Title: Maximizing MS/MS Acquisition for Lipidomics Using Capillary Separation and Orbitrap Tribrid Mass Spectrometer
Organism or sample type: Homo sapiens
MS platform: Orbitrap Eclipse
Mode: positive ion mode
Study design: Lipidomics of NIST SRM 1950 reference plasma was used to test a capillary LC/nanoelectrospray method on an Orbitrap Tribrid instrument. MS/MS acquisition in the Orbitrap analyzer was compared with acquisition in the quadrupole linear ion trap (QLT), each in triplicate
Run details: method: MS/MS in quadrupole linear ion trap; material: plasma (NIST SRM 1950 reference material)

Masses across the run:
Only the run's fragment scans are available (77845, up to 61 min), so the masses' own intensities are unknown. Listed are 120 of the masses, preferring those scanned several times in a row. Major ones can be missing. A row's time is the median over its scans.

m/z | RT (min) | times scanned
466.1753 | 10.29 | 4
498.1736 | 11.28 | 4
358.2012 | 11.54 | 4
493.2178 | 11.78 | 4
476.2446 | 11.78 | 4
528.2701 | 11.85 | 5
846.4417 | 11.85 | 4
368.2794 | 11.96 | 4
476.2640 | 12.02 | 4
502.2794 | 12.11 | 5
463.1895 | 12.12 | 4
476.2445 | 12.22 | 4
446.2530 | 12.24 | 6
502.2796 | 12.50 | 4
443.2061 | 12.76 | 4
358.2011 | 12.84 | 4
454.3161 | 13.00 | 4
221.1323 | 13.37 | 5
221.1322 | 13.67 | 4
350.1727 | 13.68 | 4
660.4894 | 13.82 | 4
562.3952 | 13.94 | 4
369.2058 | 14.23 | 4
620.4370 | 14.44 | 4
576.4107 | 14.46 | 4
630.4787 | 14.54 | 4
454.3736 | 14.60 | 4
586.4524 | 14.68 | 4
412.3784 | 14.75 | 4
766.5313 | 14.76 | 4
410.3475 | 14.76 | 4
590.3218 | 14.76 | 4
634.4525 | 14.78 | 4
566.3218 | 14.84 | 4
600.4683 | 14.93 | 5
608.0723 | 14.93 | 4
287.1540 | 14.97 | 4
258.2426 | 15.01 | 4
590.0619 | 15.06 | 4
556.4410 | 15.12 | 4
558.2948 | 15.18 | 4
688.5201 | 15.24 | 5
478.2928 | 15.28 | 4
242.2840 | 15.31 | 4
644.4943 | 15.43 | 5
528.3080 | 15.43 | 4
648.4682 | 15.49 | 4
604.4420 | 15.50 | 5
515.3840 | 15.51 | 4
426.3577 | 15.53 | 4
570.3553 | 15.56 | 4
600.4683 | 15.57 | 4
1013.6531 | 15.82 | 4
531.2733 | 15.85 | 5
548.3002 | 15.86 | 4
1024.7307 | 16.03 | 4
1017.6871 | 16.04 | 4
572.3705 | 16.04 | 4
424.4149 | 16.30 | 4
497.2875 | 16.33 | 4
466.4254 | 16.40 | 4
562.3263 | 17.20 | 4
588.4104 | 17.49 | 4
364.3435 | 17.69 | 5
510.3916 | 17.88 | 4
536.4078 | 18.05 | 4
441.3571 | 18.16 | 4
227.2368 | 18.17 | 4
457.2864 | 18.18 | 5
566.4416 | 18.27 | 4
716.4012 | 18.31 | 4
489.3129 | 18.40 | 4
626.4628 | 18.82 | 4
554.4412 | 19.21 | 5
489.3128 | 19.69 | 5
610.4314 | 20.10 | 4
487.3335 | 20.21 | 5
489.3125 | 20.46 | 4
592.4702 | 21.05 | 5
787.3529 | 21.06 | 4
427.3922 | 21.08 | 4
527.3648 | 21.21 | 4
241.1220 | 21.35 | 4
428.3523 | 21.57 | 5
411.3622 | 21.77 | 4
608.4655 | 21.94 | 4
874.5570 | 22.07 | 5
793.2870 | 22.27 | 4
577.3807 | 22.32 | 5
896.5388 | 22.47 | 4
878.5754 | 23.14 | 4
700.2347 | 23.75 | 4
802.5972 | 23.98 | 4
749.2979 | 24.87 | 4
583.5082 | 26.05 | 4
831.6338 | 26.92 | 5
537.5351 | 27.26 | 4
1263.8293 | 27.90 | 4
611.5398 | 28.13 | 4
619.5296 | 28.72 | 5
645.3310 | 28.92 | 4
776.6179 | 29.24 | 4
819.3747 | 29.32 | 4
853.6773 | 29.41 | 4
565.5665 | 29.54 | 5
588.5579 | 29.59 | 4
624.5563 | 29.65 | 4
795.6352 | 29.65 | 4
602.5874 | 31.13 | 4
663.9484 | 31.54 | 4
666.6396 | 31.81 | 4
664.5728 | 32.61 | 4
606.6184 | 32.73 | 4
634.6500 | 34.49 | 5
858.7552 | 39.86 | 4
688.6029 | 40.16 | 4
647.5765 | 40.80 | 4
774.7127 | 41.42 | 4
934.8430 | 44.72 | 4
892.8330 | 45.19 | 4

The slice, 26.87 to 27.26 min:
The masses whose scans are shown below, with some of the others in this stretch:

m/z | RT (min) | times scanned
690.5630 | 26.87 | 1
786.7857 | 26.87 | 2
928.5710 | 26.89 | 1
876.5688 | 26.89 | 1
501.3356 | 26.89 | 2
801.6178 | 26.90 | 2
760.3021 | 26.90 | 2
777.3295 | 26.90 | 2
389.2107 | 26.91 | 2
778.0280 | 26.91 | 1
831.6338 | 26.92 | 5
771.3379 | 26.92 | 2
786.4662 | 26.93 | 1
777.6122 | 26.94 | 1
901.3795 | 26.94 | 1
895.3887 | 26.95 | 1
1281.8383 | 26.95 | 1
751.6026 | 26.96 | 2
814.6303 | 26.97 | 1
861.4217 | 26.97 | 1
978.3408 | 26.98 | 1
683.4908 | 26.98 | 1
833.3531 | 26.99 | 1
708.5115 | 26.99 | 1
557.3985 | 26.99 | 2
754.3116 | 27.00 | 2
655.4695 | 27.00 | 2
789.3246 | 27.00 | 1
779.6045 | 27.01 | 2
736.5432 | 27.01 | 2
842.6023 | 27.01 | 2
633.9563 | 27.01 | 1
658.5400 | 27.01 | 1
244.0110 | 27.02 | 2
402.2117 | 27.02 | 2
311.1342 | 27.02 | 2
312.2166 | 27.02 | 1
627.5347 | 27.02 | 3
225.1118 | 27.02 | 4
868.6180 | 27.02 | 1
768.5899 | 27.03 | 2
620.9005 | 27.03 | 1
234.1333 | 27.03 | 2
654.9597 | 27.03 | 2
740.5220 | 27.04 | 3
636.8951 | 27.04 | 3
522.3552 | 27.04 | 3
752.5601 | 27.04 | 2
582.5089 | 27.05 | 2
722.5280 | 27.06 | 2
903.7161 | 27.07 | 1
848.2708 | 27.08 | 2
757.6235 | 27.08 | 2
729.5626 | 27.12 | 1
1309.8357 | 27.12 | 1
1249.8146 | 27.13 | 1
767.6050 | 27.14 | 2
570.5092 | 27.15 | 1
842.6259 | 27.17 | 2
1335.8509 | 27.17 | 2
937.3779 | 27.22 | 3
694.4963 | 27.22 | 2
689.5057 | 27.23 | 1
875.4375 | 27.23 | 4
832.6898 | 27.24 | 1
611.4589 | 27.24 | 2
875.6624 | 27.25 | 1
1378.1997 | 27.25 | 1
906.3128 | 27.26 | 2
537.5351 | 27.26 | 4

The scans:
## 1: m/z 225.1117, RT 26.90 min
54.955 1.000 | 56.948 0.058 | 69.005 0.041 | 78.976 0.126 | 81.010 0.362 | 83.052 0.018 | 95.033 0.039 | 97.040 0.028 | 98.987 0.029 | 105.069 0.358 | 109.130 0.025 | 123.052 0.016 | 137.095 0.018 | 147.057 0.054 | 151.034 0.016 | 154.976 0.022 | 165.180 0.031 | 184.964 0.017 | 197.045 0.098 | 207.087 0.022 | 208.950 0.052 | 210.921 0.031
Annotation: Tentative composition C12H17O4+. This scan alone may not settle the call.

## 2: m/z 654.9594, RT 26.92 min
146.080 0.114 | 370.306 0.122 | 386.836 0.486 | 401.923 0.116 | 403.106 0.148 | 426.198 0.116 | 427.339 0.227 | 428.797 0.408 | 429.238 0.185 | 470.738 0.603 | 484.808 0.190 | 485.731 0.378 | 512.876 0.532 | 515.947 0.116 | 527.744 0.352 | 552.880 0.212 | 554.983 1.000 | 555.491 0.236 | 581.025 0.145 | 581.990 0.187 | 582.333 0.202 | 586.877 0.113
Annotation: Reads as inorganic or metal-containing ion.

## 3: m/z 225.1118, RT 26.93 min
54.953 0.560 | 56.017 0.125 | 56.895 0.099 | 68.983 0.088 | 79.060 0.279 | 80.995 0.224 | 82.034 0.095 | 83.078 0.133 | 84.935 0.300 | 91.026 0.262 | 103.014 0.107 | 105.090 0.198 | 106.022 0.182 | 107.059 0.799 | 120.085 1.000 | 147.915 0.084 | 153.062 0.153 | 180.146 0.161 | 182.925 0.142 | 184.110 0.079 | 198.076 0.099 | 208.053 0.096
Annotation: Ion formula C12H17O4+; adduct and structure open. This scan alone may not settle the call. Some main peaks are unassigned, so the spectrum may be mixed.

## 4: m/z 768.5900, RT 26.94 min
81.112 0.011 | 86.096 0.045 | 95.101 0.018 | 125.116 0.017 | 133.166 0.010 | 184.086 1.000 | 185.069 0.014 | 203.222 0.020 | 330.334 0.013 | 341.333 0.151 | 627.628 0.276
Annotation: Tentatively the lipid PC 36:2 (C44H84NO8P, [M+H-H2O]+).
Fragment ions:
  m/z 86.096 C5H12N+

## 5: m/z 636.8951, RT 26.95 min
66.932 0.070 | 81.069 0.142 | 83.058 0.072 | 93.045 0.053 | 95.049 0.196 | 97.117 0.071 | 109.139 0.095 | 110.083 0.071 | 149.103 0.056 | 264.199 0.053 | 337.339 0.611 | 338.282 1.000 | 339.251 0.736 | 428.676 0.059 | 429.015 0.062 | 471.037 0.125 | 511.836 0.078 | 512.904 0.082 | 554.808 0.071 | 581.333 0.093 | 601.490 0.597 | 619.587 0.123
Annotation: No confident formula. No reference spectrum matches.

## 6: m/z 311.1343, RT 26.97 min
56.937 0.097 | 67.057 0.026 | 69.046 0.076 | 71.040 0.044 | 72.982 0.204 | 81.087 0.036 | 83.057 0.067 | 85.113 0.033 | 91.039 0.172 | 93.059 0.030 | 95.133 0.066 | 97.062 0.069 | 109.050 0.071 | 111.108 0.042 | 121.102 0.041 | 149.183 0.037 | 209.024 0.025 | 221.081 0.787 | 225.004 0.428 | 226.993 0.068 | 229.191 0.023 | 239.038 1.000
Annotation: Reads as siloxane background ion. This scan alone may not settle the call.

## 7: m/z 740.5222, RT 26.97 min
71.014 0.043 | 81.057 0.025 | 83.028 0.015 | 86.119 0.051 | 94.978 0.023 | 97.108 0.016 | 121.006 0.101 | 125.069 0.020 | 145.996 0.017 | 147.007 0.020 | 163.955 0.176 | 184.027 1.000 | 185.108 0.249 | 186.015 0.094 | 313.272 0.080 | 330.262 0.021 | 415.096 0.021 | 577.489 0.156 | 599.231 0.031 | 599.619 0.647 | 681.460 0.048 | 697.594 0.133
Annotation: Tentative composition C41H75NO8P+. Likely class: Glycerophospholipids.
Fragment ions:
  m/z 184.027 C8H9O3P+•
  m/z 186.015 C3H9NO6P+
  m/z 313.272 C19H37O3+

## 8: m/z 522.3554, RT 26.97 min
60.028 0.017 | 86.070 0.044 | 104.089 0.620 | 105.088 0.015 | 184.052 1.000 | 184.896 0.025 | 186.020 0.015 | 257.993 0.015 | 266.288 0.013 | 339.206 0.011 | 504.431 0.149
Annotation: Tentative composition C26H53NO7P+.

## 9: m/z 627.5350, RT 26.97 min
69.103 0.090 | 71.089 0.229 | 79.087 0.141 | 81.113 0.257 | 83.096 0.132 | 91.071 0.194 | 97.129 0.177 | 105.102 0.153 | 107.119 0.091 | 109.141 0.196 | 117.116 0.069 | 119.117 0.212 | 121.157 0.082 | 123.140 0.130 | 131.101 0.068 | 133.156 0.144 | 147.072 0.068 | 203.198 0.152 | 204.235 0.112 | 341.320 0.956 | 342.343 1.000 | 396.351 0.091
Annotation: Ion formula C41H71O4+; adduct and structure open. This scan alone may not settle the call. Some main peaks are unassigned, so the spectrum may be mixed.

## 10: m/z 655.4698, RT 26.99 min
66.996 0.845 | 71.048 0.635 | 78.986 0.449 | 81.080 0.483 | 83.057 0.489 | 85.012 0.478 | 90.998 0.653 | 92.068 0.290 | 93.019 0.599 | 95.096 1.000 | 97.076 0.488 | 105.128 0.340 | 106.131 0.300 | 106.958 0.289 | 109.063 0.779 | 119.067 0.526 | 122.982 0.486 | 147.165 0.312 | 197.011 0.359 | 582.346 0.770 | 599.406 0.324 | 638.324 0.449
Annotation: Tentative composition C39H68KO5+. This ion alone may not settle the call.

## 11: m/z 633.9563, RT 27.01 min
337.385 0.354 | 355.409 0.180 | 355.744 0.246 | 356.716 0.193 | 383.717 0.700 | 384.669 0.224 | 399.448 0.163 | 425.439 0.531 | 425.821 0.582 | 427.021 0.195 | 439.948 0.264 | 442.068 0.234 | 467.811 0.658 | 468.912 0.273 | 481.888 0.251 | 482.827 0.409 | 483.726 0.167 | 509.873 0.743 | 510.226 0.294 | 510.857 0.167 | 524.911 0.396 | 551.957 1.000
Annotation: Reads as inorganic or metal-containing ion.

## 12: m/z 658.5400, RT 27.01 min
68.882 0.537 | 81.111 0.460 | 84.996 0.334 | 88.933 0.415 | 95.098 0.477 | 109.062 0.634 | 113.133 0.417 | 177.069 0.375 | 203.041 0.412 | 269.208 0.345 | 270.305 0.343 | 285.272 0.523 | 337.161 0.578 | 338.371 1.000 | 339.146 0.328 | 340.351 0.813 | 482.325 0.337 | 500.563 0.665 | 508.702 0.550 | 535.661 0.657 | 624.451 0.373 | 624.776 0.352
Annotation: Tentative composition C41H72NO5+. This ion alone may not settle the call. Some main peaks are unassigned, so the spectrum may be mixed.

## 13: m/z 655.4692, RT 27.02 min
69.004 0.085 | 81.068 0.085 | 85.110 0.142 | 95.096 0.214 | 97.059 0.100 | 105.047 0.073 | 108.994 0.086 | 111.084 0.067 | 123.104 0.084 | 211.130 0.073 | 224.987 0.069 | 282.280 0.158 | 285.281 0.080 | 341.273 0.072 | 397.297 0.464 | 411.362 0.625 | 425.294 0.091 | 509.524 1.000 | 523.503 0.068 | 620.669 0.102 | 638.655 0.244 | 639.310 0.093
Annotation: Tentative composition C39H68KO5+. This ion alone may not settle the call. Some main peaks are unassigned, so the spectrum may be mixed.

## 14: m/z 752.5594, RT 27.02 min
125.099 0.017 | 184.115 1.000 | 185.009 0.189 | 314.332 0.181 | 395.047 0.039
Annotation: Tentative composition C43H79NO7P+. This scan alone may not settle the call. Some main peaks are unassigned, so the spectrum may be mixed.

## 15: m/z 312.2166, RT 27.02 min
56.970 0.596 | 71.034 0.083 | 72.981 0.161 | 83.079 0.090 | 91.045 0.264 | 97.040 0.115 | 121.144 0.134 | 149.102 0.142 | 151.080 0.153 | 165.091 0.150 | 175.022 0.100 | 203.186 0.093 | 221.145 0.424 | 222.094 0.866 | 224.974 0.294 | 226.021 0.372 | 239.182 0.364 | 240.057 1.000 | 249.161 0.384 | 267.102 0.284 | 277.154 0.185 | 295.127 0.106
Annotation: No confident formula. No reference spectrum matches.

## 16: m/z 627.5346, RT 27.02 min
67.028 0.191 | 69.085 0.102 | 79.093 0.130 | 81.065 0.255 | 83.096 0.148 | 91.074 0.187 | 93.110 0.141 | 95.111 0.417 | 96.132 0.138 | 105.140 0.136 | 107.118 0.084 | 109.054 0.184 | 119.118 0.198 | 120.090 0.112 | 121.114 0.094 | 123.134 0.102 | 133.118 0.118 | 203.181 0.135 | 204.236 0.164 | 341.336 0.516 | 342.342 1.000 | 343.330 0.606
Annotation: Ion formula C41H71O4+; adduct and structure open. This scan alone may not settle the call. Some main peaks are unassigned, so the spectrum may be mixed.

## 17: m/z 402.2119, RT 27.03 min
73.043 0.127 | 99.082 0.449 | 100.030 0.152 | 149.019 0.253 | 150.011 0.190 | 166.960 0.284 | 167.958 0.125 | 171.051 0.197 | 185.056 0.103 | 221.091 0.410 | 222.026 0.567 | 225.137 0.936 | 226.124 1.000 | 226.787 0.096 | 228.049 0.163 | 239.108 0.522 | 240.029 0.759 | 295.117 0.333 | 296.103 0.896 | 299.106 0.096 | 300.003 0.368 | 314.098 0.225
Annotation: Reads as siloxane background ion. This scan alone may not settle the call.

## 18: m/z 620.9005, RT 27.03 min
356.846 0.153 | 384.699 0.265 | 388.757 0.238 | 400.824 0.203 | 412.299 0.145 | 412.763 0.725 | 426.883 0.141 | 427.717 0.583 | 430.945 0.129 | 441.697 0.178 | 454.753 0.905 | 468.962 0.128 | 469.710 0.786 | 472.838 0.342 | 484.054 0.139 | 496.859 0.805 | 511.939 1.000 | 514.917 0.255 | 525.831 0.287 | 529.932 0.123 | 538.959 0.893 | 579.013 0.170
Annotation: Reads as inorganic or metal-containing ion.

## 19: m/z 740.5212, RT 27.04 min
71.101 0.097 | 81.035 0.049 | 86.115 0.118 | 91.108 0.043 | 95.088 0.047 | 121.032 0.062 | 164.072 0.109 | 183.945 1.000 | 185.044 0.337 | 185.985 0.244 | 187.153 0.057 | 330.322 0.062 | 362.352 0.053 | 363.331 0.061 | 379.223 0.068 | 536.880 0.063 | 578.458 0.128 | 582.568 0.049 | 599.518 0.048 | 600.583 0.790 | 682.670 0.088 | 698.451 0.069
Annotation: Tentative composition C41H75NO8P+. This scan alone may not settle the call. Some main peaks are unassigned, so the spectrum may be mixed.

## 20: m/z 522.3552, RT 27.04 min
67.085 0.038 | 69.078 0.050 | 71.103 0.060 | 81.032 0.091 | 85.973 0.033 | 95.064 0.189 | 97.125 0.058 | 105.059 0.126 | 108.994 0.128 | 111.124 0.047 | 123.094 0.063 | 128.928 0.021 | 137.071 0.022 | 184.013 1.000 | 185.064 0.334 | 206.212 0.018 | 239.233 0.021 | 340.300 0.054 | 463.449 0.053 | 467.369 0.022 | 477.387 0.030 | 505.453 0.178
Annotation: Ion formula C26H53NO7P+; adduct and structure open. Likely class: Glycerophospholipids. This scan alone may not settle the call.
Fragment ions:
  m/z 340.300 C24H38N+

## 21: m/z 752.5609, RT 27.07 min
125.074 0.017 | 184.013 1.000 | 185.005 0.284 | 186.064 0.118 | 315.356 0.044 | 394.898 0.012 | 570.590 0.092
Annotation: Tentative composition C43H79NO7P+. This scan alone may not settle the call.

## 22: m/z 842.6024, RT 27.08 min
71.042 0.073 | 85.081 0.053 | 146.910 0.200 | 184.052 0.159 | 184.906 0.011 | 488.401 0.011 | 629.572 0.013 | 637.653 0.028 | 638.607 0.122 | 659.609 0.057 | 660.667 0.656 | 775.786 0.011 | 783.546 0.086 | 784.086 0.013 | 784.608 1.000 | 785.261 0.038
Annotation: Tentative composition C48H86NNaO7P+. This scan alone may not settle the call.

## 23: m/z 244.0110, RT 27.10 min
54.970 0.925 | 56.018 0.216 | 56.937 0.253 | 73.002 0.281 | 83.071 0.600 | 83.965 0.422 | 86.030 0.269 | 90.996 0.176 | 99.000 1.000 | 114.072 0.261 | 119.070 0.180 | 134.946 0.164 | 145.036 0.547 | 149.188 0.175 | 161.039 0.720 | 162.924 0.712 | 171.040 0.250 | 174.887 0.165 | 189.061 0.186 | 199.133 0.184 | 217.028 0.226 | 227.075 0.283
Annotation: No confident formula. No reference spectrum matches.

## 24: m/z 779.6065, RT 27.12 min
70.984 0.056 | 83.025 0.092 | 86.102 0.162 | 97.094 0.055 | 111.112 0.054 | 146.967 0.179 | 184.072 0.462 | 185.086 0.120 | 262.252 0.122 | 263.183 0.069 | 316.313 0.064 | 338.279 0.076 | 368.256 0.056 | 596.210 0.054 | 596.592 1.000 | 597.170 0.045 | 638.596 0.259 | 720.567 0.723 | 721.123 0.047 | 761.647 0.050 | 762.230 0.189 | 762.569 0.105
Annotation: Tentative composition C45H84N2O6P+.

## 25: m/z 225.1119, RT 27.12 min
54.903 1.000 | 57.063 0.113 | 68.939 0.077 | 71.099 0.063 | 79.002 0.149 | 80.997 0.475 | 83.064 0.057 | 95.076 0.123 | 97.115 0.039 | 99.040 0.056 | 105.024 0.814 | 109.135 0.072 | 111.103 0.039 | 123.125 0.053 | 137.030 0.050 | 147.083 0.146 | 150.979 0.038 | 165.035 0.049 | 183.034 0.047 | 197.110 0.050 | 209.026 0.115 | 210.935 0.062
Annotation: Ion formula C12H17O4+; adduct and structure open. This scan alone may not settle the call.

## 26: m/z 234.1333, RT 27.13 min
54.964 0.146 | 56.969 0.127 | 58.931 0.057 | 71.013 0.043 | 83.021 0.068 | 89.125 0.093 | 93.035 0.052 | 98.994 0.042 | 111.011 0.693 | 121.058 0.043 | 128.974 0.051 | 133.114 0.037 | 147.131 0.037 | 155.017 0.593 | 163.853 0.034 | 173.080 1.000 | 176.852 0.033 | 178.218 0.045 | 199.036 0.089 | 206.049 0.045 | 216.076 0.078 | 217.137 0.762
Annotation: Tentative composition C10H20NO5+. This scan alone may not settle the call. Some main peaks are unassigned, so the spectrum may be mixed.

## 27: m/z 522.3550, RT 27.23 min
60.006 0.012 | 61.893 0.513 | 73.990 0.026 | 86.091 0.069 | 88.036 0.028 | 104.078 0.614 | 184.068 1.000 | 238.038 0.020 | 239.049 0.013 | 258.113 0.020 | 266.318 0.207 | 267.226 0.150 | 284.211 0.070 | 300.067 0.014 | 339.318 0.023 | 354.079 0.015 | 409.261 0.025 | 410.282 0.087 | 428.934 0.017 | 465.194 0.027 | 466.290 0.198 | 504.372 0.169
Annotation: Tentative composition C26H53NO7P+. Some main peaks are unassigned, so the spectrum may be mixed.

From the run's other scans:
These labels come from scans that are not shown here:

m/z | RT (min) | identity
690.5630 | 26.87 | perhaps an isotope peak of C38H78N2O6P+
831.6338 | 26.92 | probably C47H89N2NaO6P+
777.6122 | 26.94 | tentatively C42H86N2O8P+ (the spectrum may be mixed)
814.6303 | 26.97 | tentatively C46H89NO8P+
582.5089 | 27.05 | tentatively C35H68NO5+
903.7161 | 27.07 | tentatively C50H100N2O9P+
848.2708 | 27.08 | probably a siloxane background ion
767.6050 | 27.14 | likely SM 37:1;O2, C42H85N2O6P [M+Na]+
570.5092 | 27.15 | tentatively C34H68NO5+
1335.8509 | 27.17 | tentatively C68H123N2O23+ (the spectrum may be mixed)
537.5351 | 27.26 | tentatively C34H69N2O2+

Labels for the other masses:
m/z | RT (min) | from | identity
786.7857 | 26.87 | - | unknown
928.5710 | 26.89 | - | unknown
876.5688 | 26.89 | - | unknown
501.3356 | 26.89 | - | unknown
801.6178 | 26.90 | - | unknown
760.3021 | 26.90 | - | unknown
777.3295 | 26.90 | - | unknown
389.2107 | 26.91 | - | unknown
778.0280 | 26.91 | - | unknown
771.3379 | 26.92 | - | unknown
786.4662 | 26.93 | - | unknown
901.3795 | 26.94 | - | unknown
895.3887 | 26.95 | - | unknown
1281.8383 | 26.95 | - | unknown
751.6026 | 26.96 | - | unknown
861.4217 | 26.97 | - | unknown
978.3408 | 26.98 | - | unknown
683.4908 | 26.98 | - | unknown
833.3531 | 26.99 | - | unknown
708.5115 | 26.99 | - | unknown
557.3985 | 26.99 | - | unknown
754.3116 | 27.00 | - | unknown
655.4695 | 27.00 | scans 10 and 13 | tentatively C39H68KO5+
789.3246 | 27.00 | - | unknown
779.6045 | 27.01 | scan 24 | tentatively C45H84N2O6P+
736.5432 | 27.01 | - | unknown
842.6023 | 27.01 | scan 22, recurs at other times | tentatively C48H86NNaO7P+ (perhaps background, or a peak's tail)
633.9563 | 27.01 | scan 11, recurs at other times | probably an inorganic or metal-containing ion (perhaps background, or a peak's tail)
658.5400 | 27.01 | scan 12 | tentatively C41H72NO5+ (the spectrum may be mixed)
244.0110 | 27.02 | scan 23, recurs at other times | unknown (perhaps background, or a peak's tail)
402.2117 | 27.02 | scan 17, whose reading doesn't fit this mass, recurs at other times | unknown (perhaps background, or a peak's tail)
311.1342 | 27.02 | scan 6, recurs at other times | probably a siloxane background ion (perhaps background, or a peak's tail)
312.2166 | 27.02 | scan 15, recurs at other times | unknown (perhaps background, or a peak's tail)
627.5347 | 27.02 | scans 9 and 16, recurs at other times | probably C41H71O4+ (the spectrum may be mixed) (perhaps background, or a peak's tail)
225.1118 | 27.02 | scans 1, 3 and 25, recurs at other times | tentatively C12H17O4+ (perhaps background, or a peak's tail)
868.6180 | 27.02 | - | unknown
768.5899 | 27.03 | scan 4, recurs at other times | tentatively PC 36:2, C44H84NO8P [M+H-H2O]+ (perhaps background, or a peak's tail)
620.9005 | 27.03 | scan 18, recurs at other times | probably an inorganic or metal-containing ion (perhaps background, or a peak's tail)
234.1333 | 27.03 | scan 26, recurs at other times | tentatively C10H20NO5+ (the spectrum may be mixed) (perhaps background, or a peak's tail)
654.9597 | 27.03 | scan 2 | probably an inorganic or metal-containing ion
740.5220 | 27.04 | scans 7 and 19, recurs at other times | tentatively C41H75NO8P+ (perhaps background, or a peak's tail)
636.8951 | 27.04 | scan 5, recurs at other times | unknown (perhaps background, or a peak's tail)
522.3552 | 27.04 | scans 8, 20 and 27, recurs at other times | tentatively C26H53NO7P+ (perhaps background, or a peak's tail)
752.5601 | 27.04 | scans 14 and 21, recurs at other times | tentatively C43H79NO7P+ (the spectrum may be mixed) (perhaps background, or a peak's tail)
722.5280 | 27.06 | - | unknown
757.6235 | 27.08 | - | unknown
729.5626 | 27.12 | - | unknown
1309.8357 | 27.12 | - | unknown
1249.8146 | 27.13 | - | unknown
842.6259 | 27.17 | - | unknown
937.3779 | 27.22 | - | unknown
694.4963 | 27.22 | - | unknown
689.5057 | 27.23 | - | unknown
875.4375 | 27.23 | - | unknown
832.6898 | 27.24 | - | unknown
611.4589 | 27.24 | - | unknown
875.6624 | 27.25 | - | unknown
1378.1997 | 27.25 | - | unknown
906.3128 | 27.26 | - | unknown